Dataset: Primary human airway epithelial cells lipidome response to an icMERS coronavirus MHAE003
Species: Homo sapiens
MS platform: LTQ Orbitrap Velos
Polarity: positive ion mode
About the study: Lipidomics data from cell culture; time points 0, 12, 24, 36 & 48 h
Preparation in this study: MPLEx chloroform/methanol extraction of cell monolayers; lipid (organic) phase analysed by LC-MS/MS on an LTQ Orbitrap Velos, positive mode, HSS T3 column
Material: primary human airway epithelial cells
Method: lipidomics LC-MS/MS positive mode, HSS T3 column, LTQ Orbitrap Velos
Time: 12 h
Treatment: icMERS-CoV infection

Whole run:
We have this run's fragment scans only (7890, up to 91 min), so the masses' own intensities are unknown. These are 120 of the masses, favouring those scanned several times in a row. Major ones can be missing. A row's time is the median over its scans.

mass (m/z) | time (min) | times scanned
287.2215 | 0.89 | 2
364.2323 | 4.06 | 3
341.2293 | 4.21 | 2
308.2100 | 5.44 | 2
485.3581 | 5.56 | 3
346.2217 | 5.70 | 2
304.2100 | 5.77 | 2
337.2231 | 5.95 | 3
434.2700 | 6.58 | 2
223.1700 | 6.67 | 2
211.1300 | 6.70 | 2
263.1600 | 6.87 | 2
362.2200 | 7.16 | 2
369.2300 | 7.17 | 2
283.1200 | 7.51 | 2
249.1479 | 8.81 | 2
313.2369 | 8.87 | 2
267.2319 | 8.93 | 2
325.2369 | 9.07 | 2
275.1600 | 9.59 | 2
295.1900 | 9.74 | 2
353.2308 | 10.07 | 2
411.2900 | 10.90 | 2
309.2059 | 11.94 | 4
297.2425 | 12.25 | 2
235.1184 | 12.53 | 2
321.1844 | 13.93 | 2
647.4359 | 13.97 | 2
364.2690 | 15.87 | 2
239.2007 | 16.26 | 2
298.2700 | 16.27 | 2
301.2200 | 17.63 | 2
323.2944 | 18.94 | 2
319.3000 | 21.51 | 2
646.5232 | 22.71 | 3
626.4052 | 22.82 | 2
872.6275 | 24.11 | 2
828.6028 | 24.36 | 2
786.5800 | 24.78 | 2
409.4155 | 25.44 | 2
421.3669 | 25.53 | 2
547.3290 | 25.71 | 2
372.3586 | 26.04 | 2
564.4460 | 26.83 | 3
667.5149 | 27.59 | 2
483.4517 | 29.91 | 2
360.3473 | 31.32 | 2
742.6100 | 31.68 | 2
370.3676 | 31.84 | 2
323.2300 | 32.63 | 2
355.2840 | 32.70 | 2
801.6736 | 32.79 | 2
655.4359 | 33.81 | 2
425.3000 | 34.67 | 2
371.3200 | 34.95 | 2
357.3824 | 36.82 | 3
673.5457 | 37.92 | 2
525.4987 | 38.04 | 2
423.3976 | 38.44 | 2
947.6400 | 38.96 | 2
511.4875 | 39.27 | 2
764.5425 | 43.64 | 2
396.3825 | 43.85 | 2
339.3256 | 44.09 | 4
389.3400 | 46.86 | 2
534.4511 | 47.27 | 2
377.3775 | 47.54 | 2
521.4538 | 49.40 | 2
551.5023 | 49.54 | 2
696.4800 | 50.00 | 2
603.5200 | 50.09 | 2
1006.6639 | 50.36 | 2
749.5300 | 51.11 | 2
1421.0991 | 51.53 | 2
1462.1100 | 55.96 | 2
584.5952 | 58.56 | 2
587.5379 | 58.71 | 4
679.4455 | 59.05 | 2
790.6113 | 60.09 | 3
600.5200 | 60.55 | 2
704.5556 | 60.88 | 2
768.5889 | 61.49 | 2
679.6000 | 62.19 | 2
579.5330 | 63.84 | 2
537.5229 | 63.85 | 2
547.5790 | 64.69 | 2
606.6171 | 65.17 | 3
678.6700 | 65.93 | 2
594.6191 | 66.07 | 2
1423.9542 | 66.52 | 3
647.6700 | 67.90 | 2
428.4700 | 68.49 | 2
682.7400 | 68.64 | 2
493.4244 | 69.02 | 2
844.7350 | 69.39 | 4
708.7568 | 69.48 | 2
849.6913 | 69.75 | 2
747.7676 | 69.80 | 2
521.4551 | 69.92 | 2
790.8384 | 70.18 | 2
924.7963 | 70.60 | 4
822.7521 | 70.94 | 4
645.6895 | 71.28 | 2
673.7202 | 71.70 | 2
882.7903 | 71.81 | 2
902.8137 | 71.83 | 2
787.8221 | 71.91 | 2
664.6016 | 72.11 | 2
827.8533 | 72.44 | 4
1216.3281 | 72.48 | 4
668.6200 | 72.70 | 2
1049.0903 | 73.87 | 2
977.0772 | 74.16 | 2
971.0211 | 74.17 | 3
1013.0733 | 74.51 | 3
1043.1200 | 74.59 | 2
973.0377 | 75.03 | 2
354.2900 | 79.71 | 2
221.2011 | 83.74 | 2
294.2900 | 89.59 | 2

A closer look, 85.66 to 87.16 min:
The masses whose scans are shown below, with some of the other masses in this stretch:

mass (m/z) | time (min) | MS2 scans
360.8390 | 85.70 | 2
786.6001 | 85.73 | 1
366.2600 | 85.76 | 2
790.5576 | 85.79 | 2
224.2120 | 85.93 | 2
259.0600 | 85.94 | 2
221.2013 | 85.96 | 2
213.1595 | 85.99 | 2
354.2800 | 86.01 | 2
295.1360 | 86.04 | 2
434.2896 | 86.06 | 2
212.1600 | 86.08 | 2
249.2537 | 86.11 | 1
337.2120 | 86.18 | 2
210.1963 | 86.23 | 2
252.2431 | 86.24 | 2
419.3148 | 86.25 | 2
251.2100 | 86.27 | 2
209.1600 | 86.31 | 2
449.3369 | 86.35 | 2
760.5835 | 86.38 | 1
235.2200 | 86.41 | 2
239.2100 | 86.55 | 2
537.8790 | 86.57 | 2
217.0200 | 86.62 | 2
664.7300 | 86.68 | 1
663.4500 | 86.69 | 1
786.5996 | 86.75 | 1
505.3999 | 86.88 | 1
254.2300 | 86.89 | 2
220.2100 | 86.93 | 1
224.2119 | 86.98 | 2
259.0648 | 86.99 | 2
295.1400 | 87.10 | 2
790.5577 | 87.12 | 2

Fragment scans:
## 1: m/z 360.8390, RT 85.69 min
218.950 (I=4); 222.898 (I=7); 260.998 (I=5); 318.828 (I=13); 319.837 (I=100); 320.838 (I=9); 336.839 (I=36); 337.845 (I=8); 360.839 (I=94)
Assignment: Reads as inorganic or metal-containing ion.

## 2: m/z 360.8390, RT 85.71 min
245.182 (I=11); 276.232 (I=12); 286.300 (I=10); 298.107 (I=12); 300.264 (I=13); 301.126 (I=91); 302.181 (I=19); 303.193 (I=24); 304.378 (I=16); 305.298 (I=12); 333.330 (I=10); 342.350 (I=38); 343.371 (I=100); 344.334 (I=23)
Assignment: Reads as inorganic or metal-containing ion. A better scan would help confirm this.

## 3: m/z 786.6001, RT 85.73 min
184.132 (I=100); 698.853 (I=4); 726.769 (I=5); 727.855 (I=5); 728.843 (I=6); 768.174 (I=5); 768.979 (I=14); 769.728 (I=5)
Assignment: Tentative composition C44H85NO8P+.

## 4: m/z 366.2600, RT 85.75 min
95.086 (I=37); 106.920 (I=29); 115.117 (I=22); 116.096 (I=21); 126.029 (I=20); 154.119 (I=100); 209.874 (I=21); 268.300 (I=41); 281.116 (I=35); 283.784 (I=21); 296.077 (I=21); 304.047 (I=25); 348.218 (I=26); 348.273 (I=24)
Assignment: Fragments with one fitting formula: 95.086 C7H11+. No formula scored well. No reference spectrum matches.

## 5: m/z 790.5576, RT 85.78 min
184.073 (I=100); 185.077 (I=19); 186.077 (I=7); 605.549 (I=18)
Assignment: Likely formula C42H80NO10P ([M+H]+, ion C42H81NO10P+). Class: Glycerophospholipids.
Peaks:
  605.549 = C39H73O4+
  184.073 = C5H15NO4P+

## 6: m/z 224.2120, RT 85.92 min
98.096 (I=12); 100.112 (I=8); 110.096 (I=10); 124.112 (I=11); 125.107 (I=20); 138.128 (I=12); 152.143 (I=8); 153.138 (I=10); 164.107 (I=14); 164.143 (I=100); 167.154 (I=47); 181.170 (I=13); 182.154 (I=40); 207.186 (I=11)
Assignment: Likely formula C13H25N3 ([M+H]+, ion C13H26N3+).
Peaks:
  207.186 = C13H23N2+
  181.170 = C11H21N2+
  167.154 = C10H19N2+
  164.143 = C11H18N+
  153.138 = C9H17N2+
  152.143 = C10H18N+
  138.128 = C9H16N+
  125.107 = C7H13N2+
  124.112 = C8H14N+
  110.096 = C7H12N+
  100.112 = C6H14N+
  98.096 = C6H12N+
Possible structures for C13H25N3 [M+H]+ (probability):
  CC(C)C1N2CC3(C)CN1CC(C)(C2)C3N: 11%
  not listed: 89%

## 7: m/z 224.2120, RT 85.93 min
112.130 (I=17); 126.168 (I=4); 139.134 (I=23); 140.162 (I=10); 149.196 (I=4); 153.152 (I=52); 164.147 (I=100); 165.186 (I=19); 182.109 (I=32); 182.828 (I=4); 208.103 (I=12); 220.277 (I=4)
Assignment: The ion is C13H26N3+. A better scan would help confirm this. Some main peaks are unassigned, so the spectrum may be mixed.

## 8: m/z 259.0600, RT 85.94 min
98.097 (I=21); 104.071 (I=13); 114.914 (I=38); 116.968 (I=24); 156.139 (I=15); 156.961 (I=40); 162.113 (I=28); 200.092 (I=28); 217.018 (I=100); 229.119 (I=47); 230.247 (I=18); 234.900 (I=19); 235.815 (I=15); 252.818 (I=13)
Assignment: Fragments with one fitting formula: 104.071 C4H10NO2+, 98.097 C6H12N+. No formula scored well. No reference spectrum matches.

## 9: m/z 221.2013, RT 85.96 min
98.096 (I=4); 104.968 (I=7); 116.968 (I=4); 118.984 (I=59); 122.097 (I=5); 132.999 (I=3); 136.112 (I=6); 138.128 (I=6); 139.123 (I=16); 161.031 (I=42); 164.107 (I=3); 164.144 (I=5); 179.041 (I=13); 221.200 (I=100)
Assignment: Tentative composition C14H25N2+. This ion alone may not settle the call.

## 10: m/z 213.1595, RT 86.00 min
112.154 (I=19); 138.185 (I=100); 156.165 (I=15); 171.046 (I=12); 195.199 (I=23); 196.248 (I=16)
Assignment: The ion is C11H21N2O2+. A better scan would help confirm this. Some main peaks are unassigned, so the spectrum may be mixed.

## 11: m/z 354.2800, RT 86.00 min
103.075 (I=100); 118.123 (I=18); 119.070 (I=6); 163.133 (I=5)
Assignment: Fragments with one fitting formula: 163.133 C8H19O3+, 119.070 C5H11O3+, 118.123 C6H16NO+, 103.075 C5H11O2+. No formula scored well. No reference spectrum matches.

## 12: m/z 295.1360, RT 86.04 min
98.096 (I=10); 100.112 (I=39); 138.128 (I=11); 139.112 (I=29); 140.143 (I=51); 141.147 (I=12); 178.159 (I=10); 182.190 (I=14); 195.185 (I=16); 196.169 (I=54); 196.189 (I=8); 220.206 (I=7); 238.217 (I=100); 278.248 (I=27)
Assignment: Fragments with one fitting formula: 100.112 C6H14N+, 98.096 C6H12N+. No formula scored well. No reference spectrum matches.

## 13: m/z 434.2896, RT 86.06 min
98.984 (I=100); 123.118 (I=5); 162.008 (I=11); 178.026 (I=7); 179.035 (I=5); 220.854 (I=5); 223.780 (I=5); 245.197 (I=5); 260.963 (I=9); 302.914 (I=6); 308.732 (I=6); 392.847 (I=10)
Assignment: Tentative composition C25H40NO5+. A better scan would help confirm this. Some main peaks are unassigned, so the spectrum may be mixed.

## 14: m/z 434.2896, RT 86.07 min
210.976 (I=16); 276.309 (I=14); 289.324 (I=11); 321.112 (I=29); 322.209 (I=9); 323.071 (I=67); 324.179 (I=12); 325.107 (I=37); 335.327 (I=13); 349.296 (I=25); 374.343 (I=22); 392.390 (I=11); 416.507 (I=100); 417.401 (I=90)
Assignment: Tentative composition C25H40NO5+. Some main peaks are unassigned, so the spectrum may be mixed.

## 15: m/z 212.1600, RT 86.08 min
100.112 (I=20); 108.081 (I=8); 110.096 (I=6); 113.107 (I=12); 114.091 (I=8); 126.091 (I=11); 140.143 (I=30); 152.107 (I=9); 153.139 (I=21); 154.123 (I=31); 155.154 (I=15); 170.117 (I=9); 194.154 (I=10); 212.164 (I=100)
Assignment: No formula scored well. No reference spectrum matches.

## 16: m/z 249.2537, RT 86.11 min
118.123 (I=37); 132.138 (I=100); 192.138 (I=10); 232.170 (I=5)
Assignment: Fragments with one fitting formula: 132.138 C7H18NO+, 118.123 C6H16NO+. No formula scored well. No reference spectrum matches.

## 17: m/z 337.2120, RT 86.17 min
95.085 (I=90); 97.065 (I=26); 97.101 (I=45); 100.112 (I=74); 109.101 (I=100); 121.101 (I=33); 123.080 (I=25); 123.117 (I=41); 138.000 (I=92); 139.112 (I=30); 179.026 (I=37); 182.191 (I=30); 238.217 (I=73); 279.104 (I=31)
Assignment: Fragments with one fitting formula: 139.112 C9H15O+, 123.117 C9H15+, 121.101 C9H13+, 109.101 C8H13+, 100.112 C6H14N+, 97.101 C7H13+, 95.085 C7H11+. No formula scored well. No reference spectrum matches.

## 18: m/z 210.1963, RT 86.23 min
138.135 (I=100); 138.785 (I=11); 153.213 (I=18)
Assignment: The ion is C12H24N3+. A better scan would help confirm this. Some main peaks are unassigned, so the spectrum may be mixed.

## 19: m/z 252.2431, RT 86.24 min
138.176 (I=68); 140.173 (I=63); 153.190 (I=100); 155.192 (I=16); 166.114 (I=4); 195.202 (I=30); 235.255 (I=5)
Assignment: The ion is C15H30N3+. A better scan would help confirm this. Some main peaks are unassigned, so the spectrum may be mixed.

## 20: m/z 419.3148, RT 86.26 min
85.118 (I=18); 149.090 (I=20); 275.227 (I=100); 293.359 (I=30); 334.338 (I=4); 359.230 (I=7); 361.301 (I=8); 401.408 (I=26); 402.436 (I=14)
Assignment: Tentative composition C26H43O4+. A better scan would help confirm this. Some main peaks are unassigned, so the spectrum may be mixed.

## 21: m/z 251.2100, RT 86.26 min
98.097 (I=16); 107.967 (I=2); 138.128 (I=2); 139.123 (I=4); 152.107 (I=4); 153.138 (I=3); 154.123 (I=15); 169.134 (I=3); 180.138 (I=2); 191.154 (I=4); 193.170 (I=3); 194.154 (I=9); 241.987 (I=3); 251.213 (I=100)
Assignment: Ranked ion formulas (unconfirmed): C15H27N2O+, score 0.59. If right, neutral C15H26N2O, [M+H]+. Under C15H27N2O+: fragments: 194.154 C12H20NO+, 193.170 C12H21N2+, 191.154 C12H19N2+, 180.138 C11H18NO+, 169.134 C9H17N2O+, 154.123 C9H16NO+, 153.138 C9H17N2+, 152.107 C9H14NO+, 139.123 C8H15N2+, 138.128 C9H16N+, 98.097 C6H12N+. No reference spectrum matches.

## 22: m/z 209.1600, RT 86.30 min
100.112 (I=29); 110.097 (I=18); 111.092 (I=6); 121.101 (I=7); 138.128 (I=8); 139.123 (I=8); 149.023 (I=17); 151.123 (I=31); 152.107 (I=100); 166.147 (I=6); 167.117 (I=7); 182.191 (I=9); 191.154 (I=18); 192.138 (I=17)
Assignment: No formula scored well. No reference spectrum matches.

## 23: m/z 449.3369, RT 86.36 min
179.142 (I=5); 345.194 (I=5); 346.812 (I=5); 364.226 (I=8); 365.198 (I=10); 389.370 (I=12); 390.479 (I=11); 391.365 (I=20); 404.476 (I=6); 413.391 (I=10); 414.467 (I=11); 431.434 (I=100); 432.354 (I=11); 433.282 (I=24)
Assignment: Tentative composition C26H45N2O4+. A better scan would help confirm this. Some main peaks are unassigned, so the spectrum may be mixed.

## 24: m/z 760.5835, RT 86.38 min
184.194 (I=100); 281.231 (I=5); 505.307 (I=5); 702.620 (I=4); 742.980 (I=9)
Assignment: The ion is C42H83NO8P+. A better scan would help confirm this. Some main peaks are unassigned, so the spectrum may be mixed.

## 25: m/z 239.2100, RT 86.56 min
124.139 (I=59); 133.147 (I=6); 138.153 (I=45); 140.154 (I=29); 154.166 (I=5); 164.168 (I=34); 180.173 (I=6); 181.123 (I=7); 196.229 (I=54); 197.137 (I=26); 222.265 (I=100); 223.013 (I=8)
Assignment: The ion is C14H27N2O+. A better scan would help confirm this. Some main peaks are unassigned, so the spectrum may be mixed.

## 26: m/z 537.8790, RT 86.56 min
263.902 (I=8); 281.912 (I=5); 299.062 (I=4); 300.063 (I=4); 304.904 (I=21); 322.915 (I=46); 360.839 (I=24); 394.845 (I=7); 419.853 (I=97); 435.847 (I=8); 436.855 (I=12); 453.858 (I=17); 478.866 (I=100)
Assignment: Reads as inorganic or metal-containing ion.

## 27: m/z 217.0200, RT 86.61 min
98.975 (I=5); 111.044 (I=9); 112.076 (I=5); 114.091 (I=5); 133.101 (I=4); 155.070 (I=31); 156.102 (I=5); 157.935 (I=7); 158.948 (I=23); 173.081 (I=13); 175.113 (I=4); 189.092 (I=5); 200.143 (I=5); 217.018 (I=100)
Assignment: No formula scored well. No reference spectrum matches.

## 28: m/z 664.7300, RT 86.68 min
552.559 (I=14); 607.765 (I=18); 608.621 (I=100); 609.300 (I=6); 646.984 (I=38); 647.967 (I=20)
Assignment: Reads as inorganic or metal-containing ion.

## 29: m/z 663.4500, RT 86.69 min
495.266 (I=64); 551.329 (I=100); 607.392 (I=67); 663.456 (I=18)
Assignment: [M+H]+ of C42H63O4P, probably Tris(2,4-di-tert-butylphenyl)phosphate, CC(C)(C)c1ccc(OP(=O)(Oc2ccc(C(C)(C)C)cc2C(C)(C)C)Oc2ccc(C(C)(C)C)cc2C(C)(C)C)c(C(C)(C)C)c1. Class: Organic phosphoric acids and derivatives.
Peaks:
  663.456 = C42H64O4P+ precursor
  607.392 = C38H56O4P+
  551.329 = C34H48O4P+
  495.266 = C30H40O4P+
Possible structures for C42H63O4P [M+H]+ (probability):
  Tris(2,4-di-tert-butylphenyl)phosphate, CC(C)(C)c1ccc(OP(=O)(Oc2ccc(C(C)(C)C)cc2C(C)(C)C)Oc2ccc(C(C)(C)C)cc2C(C)(C)C)c(C(C)(C)C)c1: 80%
  tris(3,5-ditert-butylphenyl) phosphate, CC(C)(C)c1cc(OP(=O)(Oc2cc(C(C)(C)C)cc(C(C)(C)C)c2)Oc2cc(C(C)(C)C)cc(C(C)(C)C)c2)cc(C(C)(C)C)c1: 4%
  not listed: 16%

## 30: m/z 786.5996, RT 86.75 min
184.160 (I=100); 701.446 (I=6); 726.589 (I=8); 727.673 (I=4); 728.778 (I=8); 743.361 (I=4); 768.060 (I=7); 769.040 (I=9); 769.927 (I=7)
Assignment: Tentative composition C44H85NO8P+. Some main peaks are unassigned, so the spectrum may be mixed.

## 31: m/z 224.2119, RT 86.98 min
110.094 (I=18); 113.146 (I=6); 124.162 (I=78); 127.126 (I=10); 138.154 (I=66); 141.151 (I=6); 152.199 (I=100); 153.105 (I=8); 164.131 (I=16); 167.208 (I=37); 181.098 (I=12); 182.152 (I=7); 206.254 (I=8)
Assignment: The ion is C13H26N3+. A better scan would help confirm this. Some main peaks are unassigned, so the spectrum may be mixed.

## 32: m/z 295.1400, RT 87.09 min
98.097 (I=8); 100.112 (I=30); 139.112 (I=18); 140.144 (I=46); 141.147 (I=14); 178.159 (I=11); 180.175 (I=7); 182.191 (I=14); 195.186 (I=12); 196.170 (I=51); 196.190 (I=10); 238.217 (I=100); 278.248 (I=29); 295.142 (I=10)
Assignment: Fragments with one fitting formula: 140.144 C9H18N+, 139.112 C9H15O+, 100.112 C6H14N+, 98.097 C6H12N+. No formula scored well. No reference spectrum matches.

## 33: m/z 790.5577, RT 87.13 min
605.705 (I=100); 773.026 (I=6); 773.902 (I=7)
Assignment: The ion is C42H81NO10P+. A better scan would help confirm this. Some main peaks are unassigned, so the spectrum may be mixed.

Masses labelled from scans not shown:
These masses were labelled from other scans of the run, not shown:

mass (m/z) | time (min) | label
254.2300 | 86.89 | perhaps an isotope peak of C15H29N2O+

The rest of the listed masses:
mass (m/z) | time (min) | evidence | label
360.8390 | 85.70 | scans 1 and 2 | probably an inorganic or metal-containing ion
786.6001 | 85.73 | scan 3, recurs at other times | tentatively C44H85NO8P+ (perhaps background, or a peak's tail)
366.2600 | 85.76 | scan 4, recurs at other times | unassigned (perhaps background, or a peak's tail)
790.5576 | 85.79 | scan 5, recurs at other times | probably C42H80NO10P [M+H]+ (perhaps background, or a peak's tail)
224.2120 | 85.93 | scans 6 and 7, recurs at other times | probably C13H25N3 [M+H]+ (perhaps background, or a peak's tail)
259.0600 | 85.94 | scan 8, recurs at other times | unassigned (perhaps background, or a peak's tail)
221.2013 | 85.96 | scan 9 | tentatively C14H25N2+
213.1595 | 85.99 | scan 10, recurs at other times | probably C11H21N2O2+ (the spectrum may be mixed) (perhaps background, or a peak's tail)
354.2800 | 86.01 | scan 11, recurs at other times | unassigned (perhaps background, or a peak's tail)
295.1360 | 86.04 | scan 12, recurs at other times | unassigned (perhaps background, or a peak's tail)
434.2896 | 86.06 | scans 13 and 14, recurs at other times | tentatively C25H40NO5+ (the spectrum may be mixed) (perhaps background, or a peak's tail)
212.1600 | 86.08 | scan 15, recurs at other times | unassigned (perhaps background, or a peak's tail)
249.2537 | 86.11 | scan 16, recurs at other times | unassigned (perhaps background, or a peak's tail)
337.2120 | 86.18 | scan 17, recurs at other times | unassigned (perhaps background, or a peak's tail)
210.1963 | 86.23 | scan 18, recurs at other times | probably C12H24N3+ (the spectrum may be mixed) (perhaps background, or a peak's tail)
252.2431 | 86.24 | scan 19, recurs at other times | probably C15H30N3+ (the spectrum may be mixed) (perhaps background, or a peak's tail)
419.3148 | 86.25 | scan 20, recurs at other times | tentatively C26H43O4+ (the spectrum may be mixed) (perhaps background, or a peak's tail)
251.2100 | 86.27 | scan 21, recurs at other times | unassigned (perhaps background, or a peak's tail)
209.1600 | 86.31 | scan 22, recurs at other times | unassigned (perhaps background, or a peak's tail)
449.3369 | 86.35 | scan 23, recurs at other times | tentatively C26H45N2O4+ (the spectrum may be mixed) (perhaps background, or a peak's tail)
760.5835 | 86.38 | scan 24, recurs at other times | probably C42H83NO8P+ (the spectrum may be mixed) (perhaps background, or a peak's tail)
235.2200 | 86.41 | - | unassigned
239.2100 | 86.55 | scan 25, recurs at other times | probably C14H27N2O+ (the spectrum may be mixed) (perhaps background, or a peak's tail)
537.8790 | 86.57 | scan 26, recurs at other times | probably an inorganic or metal-containing ion (perhaps background, or a peak's tail)
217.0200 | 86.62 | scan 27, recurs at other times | unassigned (perhaps background, or a peak's tail)
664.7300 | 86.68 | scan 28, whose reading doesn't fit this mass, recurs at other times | unassigned (perhaps background, or a peak's tail)
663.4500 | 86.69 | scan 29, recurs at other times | likely Tris(2,4-di-tert-butylphenyl)phosphate, C42H63O4P [M+H]+, usually a lab contaminant (perhaps background, or a peak's tail)
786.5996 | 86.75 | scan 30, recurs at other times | tentatively C44H85NO8P+ (the spectrum may be mixed) (perhaps background, or a peak's tail)
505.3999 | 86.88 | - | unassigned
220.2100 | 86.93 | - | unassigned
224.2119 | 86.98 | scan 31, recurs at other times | probably C13H26N3+ (the spectrum may be mixed) (perhaps background, or a peak's tail)
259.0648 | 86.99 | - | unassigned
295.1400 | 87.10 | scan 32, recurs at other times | unassigned (perhaps background, or a peak's tail)
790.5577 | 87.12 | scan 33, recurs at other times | probably C42H81NO10P+ (the spectrum may be mixed) (perhaps background, or a peak's tail)